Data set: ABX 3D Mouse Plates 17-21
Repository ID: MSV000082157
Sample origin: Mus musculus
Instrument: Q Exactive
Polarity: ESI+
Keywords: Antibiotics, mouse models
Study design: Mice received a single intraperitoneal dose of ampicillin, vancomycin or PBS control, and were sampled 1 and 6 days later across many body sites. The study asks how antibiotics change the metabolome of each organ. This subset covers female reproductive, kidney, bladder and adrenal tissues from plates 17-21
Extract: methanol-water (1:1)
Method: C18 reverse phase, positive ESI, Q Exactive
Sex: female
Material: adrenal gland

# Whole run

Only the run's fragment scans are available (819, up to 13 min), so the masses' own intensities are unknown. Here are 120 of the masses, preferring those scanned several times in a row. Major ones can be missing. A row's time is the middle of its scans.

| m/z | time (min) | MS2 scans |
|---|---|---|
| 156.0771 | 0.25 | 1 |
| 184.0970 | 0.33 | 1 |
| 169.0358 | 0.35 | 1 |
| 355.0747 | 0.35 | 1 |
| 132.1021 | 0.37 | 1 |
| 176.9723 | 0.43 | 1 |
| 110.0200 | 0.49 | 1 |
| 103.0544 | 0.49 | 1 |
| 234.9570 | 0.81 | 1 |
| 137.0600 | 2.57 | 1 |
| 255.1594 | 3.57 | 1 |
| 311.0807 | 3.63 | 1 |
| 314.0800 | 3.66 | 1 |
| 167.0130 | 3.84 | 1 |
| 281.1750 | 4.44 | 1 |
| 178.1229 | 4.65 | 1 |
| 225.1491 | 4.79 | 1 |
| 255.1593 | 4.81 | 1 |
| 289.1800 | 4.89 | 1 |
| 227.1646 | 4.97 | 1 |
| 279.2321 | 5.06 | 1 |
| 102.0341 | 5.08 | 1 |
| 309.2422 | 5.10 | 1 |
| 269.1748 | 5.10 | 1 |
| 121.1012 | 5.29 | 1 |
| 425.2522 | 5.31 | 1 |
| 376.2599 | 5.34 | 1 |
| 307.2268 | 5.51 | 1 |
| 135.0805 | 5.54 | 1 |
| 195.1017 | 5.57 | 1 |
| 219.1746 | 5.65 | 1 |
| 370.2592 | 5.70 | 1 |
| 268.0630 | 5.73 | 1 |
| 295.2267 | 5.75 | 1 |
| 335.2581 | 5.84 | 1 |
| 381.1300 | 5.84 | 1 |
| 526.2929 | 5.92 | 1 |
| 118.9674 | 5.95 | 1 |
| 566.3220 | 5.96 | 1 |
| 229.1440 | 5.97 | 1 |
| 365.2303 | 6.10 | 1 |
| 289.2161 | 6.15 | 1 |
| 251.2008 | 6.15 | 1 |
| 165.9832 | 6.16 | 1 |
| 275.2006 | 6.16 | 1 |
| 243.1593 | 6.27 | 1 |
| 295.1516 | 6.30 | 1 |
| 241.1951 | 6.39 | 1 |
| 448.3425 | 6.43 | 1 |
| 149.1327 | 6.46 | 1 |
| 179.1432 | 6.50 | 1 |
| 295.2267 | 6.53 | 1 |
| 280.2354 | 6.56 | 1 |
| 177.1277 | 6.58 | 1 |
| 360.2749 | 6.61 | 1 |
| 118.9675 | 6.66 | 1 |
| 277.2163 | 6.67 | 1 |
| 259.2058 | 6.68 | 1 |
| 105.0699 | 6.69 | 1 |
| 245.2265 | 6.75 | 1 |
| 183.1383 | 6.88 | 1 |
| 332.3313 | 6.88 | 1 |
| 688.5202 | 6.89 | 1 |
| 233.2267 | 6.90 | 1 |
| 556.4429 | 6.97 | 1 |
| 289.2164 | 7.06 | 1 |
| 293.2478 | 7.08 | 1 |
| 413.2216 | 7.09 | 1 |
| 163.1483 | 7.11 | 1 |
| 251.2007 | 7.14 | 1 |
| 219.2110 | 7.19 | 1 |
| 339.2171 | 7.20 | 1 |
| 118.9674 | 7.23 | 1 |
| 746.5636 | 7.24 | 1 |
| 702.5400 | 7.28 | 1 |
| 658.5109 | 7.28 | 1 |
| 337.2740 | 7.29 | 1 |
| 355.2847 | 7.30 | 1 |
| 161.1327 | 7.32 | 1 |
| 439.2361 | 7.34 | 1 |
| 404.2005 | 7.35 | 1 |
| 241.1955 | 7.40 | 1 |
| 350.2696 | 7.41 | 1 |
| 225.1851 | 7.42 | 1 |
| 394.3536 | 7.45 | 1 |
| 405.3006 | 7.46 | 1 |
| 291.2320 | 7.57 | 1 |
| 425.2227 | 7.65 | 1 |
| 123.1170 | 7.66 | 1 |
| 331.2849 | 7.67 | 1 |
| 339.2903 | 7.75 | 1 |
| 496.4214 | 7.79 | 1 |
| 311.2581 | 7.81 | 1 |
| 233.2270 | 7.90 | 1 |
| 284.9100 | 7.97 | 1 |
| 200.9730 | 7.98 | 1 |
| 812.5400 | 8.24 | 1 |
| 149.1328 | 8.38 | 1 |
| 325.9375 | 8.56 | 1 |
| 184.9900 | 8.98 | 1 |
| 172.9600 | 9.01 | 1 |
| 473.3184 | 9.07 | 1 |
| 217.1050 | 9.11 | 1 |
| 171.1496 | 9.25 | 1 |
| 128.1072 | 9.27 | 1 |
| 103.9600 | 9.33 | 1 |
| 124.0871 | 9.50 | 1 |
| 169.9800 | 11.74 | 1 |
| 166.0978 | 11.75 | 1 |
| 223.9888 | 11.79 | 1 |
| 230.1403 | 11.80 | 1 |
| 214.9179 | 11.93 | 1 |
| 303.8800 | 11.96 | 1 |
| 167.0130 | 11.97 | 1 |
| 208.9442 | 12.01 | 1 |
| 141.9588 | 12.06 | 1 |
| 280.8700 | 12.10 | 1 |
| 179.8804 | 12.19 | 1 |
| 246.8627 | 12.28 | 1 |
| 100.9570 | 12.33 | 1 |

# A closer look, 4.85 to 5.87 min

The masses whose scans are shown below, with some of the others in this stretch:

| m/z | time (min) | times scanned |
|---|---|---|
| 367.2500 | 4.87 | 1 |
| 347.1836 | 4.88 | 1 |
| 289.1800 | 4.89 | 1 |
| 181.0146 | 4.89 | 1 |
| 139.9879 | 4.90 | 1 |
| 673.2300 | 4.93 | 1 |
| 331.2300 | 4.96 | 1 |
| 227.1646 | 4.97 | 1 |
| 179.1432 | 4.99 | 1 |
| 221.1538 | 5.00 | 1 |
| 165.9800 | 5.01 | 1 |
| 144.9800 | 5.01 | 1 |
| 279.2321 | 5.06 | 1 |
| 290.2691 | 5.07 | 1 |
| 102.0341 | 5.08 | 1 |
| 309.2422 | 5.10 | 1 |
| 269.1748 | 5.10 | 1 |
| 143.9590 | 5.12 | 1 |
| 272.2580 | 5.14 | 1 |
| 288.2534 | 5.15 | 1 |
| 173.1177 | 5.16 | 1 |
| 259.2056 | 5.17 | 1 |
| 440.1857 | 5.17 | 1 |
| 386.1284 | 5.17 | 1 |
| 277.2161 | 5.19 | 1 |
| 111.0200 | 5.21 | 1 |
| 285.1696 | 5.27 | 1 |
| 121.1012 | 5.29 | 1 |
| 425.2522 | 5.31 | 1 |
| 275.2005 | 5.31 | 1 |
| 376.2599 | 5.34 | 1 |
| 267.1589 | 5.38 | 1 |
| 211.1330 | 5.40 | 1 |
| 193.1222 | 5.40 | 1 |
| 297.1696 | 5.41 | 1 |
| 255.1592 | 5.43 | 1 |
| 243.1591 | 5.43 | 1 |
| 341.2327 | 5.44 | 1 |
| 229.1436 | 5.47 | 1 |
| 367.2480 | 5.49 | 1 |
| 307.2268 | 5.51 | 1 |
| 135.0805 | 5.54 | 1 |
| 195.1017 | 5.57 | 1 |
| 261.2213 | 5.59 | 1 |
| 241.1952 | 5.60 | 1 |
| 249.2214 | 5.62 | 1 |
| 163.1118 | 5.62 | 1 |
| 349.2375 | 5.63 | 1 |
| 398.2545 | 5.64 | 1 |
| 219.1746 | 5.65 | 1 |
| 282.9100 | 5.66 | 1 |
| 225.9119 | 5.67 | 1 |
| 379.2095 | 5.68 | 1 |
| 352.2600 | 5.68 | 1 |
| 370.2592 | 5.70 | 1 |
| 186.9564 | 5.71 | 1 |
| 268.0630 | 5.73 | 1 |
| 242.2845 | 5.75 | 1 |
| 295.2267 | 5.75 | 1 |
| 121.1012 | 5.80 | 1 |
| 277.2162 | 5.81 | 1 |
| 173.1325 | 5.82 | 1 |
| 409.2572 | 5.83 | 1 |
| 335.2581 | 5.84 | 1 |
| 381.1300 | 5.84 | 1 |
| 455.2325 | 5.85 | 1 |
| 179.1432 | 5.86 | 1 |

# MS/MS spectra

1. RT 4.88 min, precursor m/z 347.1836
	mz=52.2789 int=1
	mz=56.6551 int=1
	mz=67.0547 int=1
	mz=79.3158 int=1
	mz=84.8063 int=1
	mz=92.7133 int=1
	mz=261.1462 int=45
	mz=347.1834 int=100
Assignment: Ion C18H28NaO5+, likely [M+Na]+ of C18H28O5; structure open. This scan alone may not settle the call.
Peak formulas, by exact mass: 261.1462 C14H22NaO3+ loss of C4H6O2 | 347.1834 precursor

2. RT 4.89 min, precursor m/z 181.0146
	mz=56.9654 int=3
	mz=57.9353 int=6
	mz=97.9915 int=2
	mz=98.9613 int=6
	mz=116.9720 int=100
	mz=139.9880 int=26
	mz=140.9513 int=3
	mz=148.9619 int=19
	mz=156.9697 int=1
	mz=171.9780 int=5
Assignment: Reads as inorganic or metal-containing ion.

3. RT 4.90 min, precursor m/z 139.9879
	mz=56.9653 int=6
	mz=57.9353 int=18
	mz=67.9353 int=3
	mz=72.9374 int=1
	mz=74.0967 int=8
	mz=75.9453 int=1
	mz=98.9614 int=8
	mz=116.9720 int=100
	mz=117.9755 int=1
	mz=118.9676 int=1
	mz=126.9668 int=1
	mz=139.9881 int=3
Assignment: Reads as inorganic or metal-containing ion. This scan alone may not settle the call.

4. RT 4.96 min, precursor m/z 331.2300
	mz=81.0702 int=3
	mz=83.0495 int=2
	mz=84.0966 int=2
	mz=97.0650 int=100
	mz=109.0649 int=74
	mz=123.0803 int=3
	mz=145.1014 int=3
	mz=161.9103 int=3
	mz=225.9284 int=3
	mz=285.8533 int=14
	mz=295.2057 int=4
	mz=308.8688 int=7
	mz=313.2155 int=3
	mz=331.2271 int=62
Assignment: Tentative composition C21H31O3+.
Peak formulas, by exact mass: 97.0650 C6H9O+ | 109.0649 C7H9O+ | 295.2057 C21H27O+ loss of 2 H2O | 331.2271 precursor

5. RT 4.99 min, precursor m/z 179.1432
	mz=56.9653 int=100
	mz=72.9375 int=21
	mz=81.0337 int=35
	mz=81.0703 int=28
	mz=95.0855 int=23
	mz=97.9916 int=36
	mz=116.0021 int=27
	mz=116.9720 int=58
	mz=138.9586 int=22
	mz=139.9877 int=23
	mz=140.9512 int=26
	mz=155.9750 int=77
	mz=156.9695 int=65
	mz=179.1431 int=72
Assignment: Ion C12H19O+, likely [M+H]+ of C12H18O; structure open. Some main peaks are unassigned, so the spectrum may be mixed.

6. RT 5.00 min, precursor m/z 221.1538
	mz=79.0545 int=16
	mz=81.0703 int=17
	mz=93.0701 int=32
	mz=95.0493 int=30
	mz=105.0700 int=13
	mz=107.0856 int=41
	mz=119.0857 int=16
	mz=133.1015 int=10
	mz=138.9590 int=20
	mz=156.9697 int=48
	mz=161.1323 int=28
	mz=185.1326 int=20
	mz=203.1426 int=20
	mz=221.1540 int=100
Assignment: Composition C14H21O2+; not identified further.
Peak formulas, by exact mass: 79.0545 C6H7+ | 81.0703 C6H9+ | 93.0701 C7H9+ | 95.0493 C6H7O+ | 105.0700 C8H9+ | 107.0856 C8H11+ | 119.0857 C9H11+ | 133.1015 C10H13+ loss of C4H8O2 | 161.1323 C12H17+ loss of C2H4O2 | 185.1326 C14H17+ loss of 2 H2O | 203.1426 C14H19O+ loss of H2O | 221.1540 precursor

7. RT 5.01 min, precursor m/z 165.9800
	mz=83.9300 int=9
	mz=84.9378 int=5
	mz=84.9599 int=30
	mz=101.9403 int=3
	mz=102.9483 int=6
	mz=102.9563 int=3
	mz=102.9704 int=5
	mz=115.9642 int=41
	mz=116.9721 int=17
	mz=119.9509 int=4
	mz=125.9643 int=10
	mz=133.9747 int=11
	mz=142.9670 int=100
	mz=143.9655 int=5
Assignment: Reads as inorganic or metal-containing ion.

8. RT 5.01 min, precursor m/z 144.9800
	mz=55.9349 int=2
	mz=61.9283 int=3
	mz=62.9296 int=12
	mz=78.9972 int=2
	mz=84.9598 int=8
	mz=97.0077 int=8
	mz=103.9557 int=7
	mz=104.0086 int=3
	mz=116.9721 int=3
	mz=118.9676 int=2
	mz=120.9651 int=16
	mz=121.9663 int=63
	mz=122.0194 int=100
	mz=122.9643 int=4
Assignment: Reads as inorganic or metal-containing ion.

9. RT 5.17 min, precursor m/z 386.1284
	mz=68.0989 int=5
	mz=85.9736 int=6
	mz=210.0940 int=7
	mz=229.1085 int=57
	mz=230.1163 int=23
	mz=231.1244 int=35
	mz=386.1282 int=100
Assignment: Ion C18H20N5O3S+, likely [M+H]+ of C18H19N5O3S; structure open. Likely class: Benzene and substituted derivatives.
Peak formulas, by exact mass: 210.0940 C9H14N4S+• | 229.1085 C12H13N4O+ | 230.1163 C12H14N4O+• | 231.1244 C12H15N4O+ | 386.1282 precursor
Candidates for C18H19N5O3S [M+H]+, with the chance of each: Nc1ccc(S(=O)(=O)Nc2nc3ccccc3nc2N2CCOCC2)cc1, p=11% | something else, p=89%

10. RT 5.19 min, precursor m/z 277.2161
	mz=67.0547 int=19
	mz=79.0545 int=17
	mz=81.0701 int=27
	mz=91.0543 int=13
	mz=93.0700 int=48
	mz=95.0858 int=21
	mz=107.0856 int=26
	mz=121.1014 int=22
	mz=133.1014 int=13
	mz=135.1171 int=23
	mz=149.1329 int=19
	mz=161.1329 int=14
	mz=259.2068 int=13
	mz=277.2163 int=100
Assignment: Composition C18H29O2+; not identified further.
Peak formulas, by exact mass: 67.0547 C5H7+ | 79.0545 C6H7+ | 81.0701 C6H9+ | 91.0543 C7H7+ | 93.0700 C7H9+ | 95.0858 C7H11+ | 107.0856 C8H11+ | 121.1014 C9H13+ | 133.1014 C10H13+ | 135.1171 C10H15+ | 149.1329 C11H17+ | 161.1329 C12H17+ | 259.2068 C18H27O+ loss of H2O | 277.2163 precursor

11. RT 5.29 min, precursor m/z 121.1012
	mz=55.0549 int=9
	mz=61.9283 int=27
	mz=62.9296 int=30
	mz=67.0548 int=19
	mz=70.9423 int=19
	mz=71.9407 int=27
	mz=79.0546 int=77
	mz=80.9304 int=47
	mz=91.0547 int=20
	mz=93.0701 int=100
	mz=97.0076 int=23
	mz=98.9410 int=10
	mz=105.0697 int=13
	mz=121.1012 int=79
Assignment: Composition C9H13+; not identified further.
Peak formulas, by exact mass: 55.0549 C4H7+ loss of C5H6 | 67.0548 C5H7+ loss of C4H6 | 79.0546 C6H7+ loss of C3H6 | 91.0547 C7H7+ loss of C2H6 | 93.0701 C7H9+ loss of C2H4 | 105.0697 C8H9+ loss of CH4 | 121.1012 precursor

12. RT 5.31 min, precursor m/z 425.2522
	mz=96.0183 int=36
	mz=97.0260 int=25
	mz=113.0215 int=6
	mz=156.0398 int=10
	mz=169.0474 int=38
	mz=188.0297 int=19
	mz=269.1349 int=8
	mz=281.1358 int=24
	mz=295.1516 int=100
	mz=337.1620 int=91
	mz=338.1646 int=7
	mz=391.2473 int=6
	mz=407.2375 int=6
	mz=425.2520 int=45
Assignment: Ion C21H38NaO7+, likely [M+Na]+ of C21H38O7; structure open.
Peak formulas, by exact mass: 97.0260 C3H6NaO2+ | 113.0215 C3H6NaO3+ | 169.0474 C6H10NaO4+ | 281.1358 C13H22NaO5+ | 295.1516 C14H24NaO5+ | 337.1620 C16H26NaO6+ loss of C5H12O | 425.2520 precursor

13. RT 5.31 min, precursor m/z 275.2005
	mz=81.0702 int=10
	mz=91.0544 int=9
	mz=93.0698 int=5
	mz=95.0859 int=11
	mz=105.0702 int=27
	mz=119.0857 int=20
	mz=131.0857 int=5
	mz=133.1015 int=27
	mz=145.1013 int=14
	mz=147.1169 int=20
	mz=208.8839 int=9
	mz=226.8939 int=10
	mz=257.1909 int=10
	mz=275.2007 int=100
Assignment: Composition C18H27O2+; not identified further. Likely class: Fatty Acyls.
Peak formulas, by exact mass: 81.0702 C6H9+ | 91.0544 C7H7+ | 93.0698 C7H9+ | 95.0859 C7H11+ | 105.0702 C8H9+ | 119.0857 C9H11+ | 131.0857 C10H11+ | 133.1015 C10H13+ | 145.1013 C11H13+ | 147.1169 C11H15+ | 257.1909 C18H25O+ loss of H2O | 275.2007 precursor

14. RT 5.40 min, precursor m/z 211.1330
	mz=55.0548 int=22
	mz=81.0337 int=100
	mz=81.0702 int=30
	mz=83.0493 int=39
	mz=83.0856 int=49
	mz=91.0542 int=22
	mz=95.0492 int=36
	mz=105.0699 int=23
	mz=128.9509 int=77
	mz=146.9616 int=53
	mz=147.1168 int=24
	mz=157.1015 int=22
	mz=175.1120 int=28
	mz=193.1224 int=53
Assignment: Ion C12H19O3+, likely [M+H]+ of C12H18O3; structure open.
Peak formulas, by exact mass: 55.0548 C4H7+ | 81.0337 C5H5O+ | 81.0702 C6H9+ | 83.0493 C5H7O+ | 83.0856 C6H11+ | 91.0542 C7H7+ | 95.0492 C6H7O+ | 105.0699 C8H9+ | 147.1168 C11H15+ loss of CH2O2 + H2O | 157.1015 C12H13+ loss of 3 H2O | 175.1120 C12H15O+ loss of 2 H2O | 193.1224 C12H17O2+ loss of H2O
Candidates for C12H18O3 [M+H]+, with the chance of each: 2-furan-octanoic acid, O=C(O)CCCCCCCc1ccco1, p=44% | something else, p=56%

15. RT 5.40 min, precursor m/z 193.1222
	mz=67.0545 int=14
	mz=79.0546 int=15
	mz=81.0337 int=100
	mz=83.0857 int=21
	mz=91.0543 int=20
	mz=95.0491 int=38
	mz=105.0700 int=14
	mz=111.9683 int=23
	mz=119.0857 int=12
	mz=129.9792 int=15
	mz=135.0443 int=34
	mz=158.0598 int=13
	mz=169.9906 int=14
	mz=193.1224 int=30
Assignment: Comes out with scan 14, and the two masses fit one molecule, C12H18O3, as [M+H]+ there and [M+H-H2O]+ here. That would make the ion C12H17O2+.
Peak formulas, by exact mass: 67.0545 C5H7+ | 79.0546 C6H7+ | 81.0337 C5H5O+ | 83.0857 C6H11+ | 91.0543 C7H7+ | 95.0491 C6H7O+ loss of C6H10O | 105.0700 C8H9+ loss of C4H8O2 | 119.0857 C9H11+ loss of C3H6O2 | 135.0443 C8H7O2+ loss of C4H10 | 193.1224 precursor
Candidates for C12H18O3 [M+H-H2O]+, with the chance of each: 2-furan-octanoic acid, O=C(O)CCCCCCCc1ccco1, p=46% | Jasmonic acid, CCC=CCC1C(=O)CCC1CC(=O)O, p=5% | something else, p=49%

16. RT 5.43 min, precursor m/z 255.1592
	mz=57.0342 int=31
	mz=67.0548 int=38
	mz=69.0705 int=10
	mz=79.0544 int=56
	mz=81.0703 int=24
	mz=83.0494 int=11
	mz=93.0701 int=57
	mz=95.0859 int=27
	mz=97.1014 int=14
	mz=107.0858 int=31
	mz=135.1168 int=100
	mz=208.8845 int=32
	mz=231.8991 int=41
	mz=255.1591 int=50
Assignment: Composition C14H23O4+; not identified further.
Peak formulas, by exact mass: 57.0342 C3H5O+ | 67.0548 C5H7+ | 69.0705 C5H9+ | 79.0544 C6H7+ | 81.0703 C6H9+ | 83.0494 C5H7O+ | 93.0701 C7H9+ | 95.0859 C7H11+ | 97.1014 C7H13+ | 107.0858 C8H11+ | 135.1168 C10H15+ | 255.1591 precursor

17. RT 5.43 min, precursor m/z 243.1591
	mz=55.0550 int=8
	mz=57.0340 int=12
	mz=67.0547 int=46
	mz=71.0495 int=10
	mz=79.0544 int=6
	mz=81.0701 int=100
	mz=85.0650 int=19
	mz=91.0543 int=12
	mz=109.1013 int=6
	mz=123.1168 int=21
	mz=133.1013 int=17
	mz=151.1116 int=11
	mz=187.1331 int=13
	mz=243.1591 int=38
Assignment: Composition C13H23O4+; not identified further.
Peak formulas, by exact mass: 55.0550 C4H7+ | 57.0340 C3H5O+ | 67.0547 C5H7+ | 71.0495 C4H7O+ | 79.0544 C6H7+ | 81.0701 C6H9+ | 85.0650 C5H9O+ | 91.0543 C7H7+ | 109.1013 C8H13+ | 123.1168 C9H15+ | 133.1013 C10H13+ | 151.1116 C10H15O+ loss of C3H8O3 | 187.1331 C10H19O3+ loss of C3H4O | 243.1591 precursor
Candidates for C13H22O4 [M+H]+, with the chance of each: O=C(CCCCCCCC1CO1)OCC1CO1 (in silico), p=8% | something else, p=92%

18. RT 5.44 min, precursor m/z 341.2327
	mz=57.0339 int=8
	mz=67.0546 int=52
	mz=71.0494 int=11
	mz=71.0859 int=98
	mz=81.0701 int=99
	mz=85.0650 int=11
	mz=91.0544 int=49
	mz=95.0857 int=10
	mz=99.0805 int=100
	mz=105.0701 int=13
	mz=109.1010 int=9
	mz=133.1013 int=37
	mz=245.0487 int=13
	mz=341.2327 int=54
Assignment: Composition C19H33O5+; not identified further. Another ion of the same compound would help confirm this.
Peak formulas, by exact mass: 57.0339 C3H5O+ | 67.0546 C5H7+ | 71.0494 C4H7O+ | 71.0859 C5H11+ | 81.0701 C6H9+ | 85.0650 C5H9O+ | 91.0544 C7H7+ | 95.0857 C7H11+ | 99.0805 C6H11O+ | 105.0701 C8H9+ | 109.1010 C8H13+ | 133.1013 C10H13+ | 341.2327 precursor

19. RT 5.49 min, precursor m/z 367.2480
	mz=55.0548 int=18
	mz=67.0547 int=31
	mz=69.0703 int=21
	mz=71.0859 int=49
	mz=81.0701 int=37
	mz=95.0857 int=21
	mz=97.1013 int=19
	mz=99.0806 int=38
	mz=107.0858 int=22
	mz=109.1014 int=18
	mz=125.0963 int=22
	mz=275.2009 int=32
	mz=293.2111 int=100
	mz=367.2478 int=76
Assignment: Composition C21H35O5+; not identified further.
Peak formulas, by exact mass: 55.0548 C4H7+ | 67.0547 C5H7+ | 69.0703 C5H9+ | 71.0859 C5H11+ | 81.0701 C6H9+ | 95.0857 C7H11+ | 97.1013 C7H13+ | 99.0806 C6H11O+ | 107.0858 C8H11+ | 109.1014 C8H13+ | 125.0963 C8H13O+ | 275.2009 C18H27O2+ loss of C3H8O3 | 293.2111 C18H29O3+ loss of C3H6O2 | 367.2478 precursor

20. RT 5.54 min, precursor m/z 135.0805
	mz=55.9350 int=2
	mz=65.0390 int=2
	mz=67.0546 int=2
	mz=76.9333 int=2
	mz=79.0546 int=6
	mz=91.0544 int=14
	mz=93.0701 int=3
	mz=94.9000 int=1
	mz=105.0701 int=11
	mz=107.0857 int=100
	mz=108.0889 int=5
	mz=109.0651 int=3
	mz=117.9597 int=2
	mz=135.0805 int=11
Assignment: Composition C9H11O+; not identified further. Likely class: Benzene and substituted derivatives.
Peak formulas, by exact mass: 79.0546 C6H7+ loss of C3H4O | 91.0544 C7H7+ loss of C2H4O | 105.0701 C8H9+ loss of CH2O | 107.0857 C8H11+ loss of CO | 135.0805 precursor

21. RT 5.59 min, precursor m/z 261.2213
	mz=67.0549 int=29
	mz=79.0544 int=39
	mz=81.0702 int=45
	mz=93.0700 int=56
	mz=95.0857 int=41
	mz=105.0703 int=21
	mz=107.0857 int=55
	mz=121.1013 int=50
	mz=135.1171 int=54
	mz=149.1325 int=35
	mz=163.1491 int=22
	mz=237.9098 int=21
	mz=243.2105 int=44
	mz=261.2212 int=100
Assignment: Composition C18H29O+; not identified further.
Peak formulas, by exact mass: 67.0549 C5H7+ | 79.0544 C6H7+ | 81.0702 C6H9+ | 93.0700 C7H9+ | 95.0857 C7H11+ | 105.0703 C8H9+ | 107.0857 C8H11+ | 121.1013 C9H13+ | 135.1171 C10H15+ | 149.1325 C11H17+ | 163.1491 C12H19+ loss of C6H10O | 243.2105 C18H27+ loss of H2O | 261.2212 precursor

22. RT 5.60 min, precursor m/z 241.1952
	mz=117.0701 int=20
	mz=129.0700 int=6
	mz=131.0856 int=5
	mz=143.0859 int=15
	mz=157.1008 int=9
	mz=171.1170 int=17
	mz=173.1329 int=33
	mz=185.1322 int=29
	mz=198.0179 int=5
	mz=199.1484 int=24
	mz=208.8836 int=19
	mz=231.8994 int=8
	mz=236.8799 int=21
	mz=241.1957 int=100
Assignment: Composition C18H25+; not identified further.
Peak formulas, by exact mass: 117.0701 C9H9+ | 129.0700 C10H9+ | 131.0856 C10H11+ | 143.0859 C11H11+ loss of C7H14 | 157.1008 C12H13+ loss of C6H12 | 171.1170 C13H15+ loss of C5H10 | 173.1329 C13H17+ loss of C5H8 | 185.1322 C14H17+ loss of C4H8 | 199.1484 C15H19+ loss of C3H6 | 241.1957 precursor

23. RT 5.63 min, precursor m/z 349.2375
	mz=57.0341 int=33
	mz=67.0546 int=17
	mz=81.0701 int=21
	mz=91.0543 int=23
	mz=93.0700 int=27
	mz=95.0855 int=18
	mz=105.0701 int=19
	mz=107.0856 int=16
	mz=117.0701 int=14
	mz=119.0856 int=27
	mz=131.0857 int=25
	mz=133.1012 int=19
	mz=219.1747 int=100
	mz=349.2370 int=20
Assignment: Composition C21H33O4+; not identified further.
Peak formulas, by exact mass: 57.0341 C3H5O+ | 67.0546 C5H7+ | 81.0701 C6H9+ | 91.0543 C7H7+ | 93.0700 C7H9+ | 95.0855 C7H11+ | 105.0701 C8H9+ | 107.0856 C8H11+ | 117.0701 C9H9+ | 119.0856 C9H11+ | 131.0857 C10H11+ | 133.1012 C10H13+ | 219.1747 C15H23O+ | 349.2370 precursor

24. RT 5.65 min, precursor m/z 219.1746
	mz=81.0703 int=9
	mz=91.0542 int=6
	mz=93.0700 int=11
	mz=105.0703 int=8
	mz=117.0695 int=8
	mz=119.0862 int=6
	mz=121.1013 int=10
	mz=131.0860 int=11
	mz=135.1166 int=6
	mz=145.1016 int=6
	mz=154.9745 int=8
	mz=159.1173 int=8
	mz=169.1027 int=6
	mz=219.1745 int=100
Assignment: Composition C15H23O+; not identified further.
Peak formulas, by exact mass: 81.0703 C6H9+ | 91.0542 C7H7+ | 93.0700 C7H9+ | 105.0703 C8H9+ | 117.0695 C9H9+ | 119.0862 C9H11+ | 121.1013 C9H13+ loss of C6H10O | 131.0860 C10H11+ loss of C5H12O | 135.1166 C10H15+ loss of C5H8O | 145.1016 C11H13+ loss of C4H10O | 159.1173 C12H15+ loss of C3H8O | 219.1745 precursor

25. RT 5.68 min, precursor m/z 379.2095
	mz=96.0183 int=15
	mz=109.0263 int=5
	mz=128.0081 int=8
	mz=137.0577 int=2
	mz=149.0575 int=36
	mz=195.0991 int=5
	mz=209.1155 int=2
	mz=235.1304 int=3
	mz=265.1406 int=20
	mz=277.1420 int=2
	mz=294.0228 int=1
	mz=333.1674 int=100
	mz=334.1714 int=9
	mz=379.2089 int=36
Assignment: Ion C19H32NaO6+, likely [M+Na]+ of C19H32O6; structure open.
Peak formulas, by exact mass: 109.0263 C4H6NaO2+ | 149.0575 C7H10NaO2+ | 195.0991 C9H16NaO3+ | 265.1406 C13H22NaO4+ | 333.1674 C17H26NaO5+ loss of C2H6O | 379.2089 precursor

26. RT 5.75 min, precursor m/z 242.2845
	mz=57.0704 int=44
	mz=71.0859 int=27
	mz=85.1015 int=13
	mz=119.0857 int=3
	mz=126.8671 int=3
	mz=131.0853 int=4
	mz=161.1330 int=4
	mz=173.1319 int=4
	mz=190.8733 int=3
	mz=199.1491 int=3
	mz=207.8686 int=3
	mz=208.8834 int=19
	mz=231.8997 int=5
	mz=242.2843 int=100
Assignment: Composition C16H36N+; not identified further. Likely class: Organonitrogen compounds.
Peak formulas, by exact mass: 57.0704 C4H9+ | 71.0859 C5H11+ | 85.1015 C6H13+ | 242.2843 precursor

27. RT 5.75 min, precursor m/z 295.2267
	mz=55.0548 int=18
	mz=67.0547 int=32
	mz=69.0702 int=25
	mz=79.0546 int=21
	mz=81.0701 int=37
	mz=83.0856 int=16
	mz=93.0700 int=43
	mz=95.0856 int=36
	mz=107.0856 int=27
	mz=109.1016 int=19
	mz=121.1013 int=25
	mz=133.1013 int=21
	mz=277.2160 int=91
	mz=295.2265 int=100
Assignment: Composition C18H31O3+; not identified further.
Peak formulas, by exact mass: 55.0548 C4H7+ | 67.0547 C5H7+ | 69.0702 C5H9+ | 79.0546 C6H7+ | 81.0701 C6H9+ | 83.0856 C6H11+ | 93.0700 C7H9+ | 95.0856 C7H11+ | 107.0856 C8H11+ | 109.1016 C8H13+ | 121.1013 C9H13+ | 133.1013 C10H13+ | 277.2160 C18H29O2+ loss of H2O | 295.2265 precursor

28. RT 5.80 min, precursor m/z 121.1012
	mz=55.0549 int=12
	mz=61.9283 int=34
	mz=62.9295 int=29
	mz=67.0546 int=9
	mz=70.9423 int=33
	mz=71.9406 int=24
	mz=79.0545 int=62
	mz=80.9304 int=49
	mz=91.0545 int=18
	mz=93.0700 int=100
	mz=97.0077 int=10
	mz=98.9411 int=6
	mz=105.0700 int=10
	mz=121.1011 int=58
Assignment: Composition C9H13+; not identified further.
Peak formulas, by exact mass: 55.0549 C4H7+ loss of C5H6 | 67.0546 C5H7+ loss of C4H6 | 79.0545 C6H7+ loss of C3H6 | 91.0545 C7H7+ loss of C2H6 | 93.0700 C7H9+ loss of C2H4 | 105.0700 C8H9+ loss of CH4 | 121.1011 precursor

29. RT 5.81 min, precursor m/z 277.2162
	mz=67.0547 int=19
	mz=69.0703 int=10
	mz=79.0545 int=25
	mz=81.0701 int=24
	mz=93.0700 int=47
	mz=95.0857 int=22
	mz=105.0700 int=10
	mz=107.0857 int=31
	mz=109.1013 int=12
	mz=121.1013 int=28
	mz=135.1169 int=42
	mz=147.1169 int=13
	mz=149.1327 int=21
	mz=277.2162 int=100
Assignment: Composition C18H29O2+; not identified further.
Peak formulas, by exact mass: 67.0547 C5H7+ | 69.0703 C5H9+ | 79.0545 C6H7+ | 81.0701 C6H9+ | 93.0700 C7H9+ | 95.0857 C7H11+ | 105.0700 C8H9+ | 107.0857 C8H11+ | 109.1013 C8H13+ | 121.1013 C9H13+ | 135.1169 C10H15+ | 147.1169 C11H15+ | 149.1327 C11H17+ | 277.2162 precursor

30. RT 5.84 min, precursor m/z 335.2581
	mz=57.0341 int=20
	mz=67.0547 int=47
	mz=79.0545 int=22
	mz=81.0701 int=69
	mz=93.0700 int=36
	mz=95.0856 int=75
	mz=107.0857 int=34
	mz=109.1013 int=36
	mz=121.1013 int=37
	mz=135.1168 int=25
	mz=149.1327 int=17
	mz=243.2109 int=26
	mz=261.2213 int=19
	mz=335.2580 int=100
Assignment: Composition C21H35O3+; not identified further.
Peak formulas, by exact mass: 57.0341 C3H5O+ | 67.0547 C5H7+ | 79.0545 C6H7+ | 81.0701 C6H9+ | 93.0700 C7H9+ | 95.0856 C7H11+ | 107.0857 C8H11+ | 109.1013 C8H13+ | 121.1013 C9H13+ | 135.1168 C10H15+ | 149.1327 C11H17+ | 243.2109 C18H27+ loss of C3H8O3 | 261.2213 C18H29O+ loss of C3H6O2 | 335.2580 precursor

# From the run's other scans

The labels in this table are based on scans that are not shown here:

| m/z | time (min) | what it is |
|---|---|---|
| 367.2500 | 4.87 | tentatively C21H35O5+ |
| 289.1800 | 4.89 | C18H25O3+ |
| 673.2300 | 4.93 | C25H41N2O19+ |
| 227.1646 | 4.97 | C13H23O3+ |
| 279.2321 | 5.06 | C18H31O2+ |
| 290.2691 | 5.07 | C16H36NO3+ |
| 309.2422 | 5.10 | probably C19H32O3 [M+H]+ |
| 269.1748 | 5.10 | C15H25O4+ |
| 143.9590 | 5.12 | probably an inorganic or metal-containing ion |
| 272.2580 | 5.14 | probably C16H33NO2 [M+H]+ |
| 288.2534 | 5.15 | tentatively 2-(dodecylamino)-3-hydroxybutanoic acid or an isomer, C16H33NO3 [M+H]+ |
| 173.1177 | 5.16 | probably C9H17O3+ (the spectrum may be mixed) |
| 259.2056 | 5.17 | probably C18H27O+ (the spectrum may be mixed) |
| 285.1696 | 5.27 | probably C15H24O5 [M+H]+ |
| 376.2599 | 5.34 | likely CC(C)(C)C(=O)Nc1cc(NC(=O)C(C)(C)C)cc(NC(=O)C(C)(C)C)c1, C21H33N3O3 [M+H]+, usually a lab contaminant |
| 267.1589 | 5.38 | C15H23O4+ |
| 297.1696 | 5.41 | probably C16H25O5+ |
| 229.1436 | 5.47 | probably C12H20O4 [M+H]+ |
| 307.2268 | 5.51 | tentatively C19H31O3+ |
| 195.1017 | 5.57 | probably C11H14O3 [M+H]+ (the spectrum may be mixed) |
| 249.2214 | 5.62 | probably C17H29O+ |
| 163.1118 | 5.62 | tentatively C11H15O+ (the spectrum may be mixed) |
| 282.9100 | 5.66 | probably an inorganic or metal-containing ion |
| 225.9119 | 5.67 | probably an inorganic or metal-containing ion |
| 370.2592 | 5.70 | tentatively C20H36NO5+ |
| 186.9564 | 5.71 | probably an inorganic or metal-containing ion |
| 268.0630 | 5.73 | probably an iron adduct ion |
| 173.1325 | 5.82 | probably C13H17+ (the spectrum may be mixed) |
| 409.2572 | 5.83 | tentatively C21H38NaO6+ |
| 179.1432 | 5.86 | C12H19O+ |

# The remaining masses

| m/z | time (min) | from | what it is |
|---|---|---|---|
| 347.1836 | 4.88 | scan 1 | probably C18H28O5 [M+Na]+ |
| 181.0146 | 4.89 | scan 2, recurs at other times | probably an inorganic or metal-containing ion (perhaps background, or a peak's tail) |
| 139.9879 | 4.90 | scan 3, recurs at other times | probably an inorganic or metal-containing ion (perhaps background, or a peak's tail) |
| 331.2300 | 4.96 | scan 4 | tentatively C21H31O3+ |
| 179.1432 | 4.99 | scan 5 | probably C12H18O [M+H]+ (the spectrum may be mixed) |
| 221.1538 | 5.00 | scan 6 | C14H21O2+ |
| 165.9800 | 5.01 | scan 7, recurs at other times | probably an inorganic or metal-containing ion (perhaps background, or a peak's tail) |
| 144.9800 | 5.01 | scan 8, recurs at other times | probably an inorganic or metal-containing ion (perhaps background, or a peak's tail) |
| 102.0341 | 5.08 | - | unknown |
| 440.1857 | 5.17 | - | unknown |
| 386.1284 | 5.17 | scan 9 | probably C18H19N5O3S [M+H]+ |
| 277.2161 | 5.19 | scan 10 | C18H29O2+ |
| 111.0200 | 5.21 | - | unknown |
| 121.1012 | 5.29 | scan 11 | C9H13+ |
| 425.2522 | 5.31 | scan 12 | probably C21H38O7 [M+Na]+ |
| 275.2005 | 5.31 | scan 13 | C18H27O2+ |
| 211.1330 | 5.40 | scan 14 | probably C12H18O3 [M+H]+ |
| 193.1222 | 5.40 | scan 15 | C12H17O2+ |
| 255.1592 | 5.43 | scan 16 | C14H23O4+ |
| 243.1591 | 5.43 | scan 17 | C13H23O4+ |
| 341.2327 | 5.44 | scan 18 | probably C19H33O5+ |
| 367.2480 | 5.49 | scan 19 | C21H35O5+ |
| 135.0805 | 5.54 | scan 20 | C9H11O+ |
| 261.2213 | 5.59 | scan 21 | C18H29O+ |
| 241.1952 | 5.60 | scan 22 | C18H25+ |
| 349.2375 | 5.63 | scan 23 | C21H33O4+ |
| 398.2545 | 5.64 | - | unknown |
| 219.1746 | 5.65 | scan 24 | C15H23O+ |
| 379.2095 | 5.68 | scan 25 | probably C19H32O6 [M+Na]+ |
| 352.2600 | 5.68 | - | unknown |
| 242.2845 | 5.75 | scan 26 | C16H36N+ |
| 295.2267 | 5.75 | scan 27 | C18H31O3+ |
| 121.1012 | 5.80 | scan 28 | C9H13+ |
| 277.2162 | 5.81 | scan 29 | C18H29O2+ |
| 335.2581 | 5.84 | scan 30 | C21H35O3+ |
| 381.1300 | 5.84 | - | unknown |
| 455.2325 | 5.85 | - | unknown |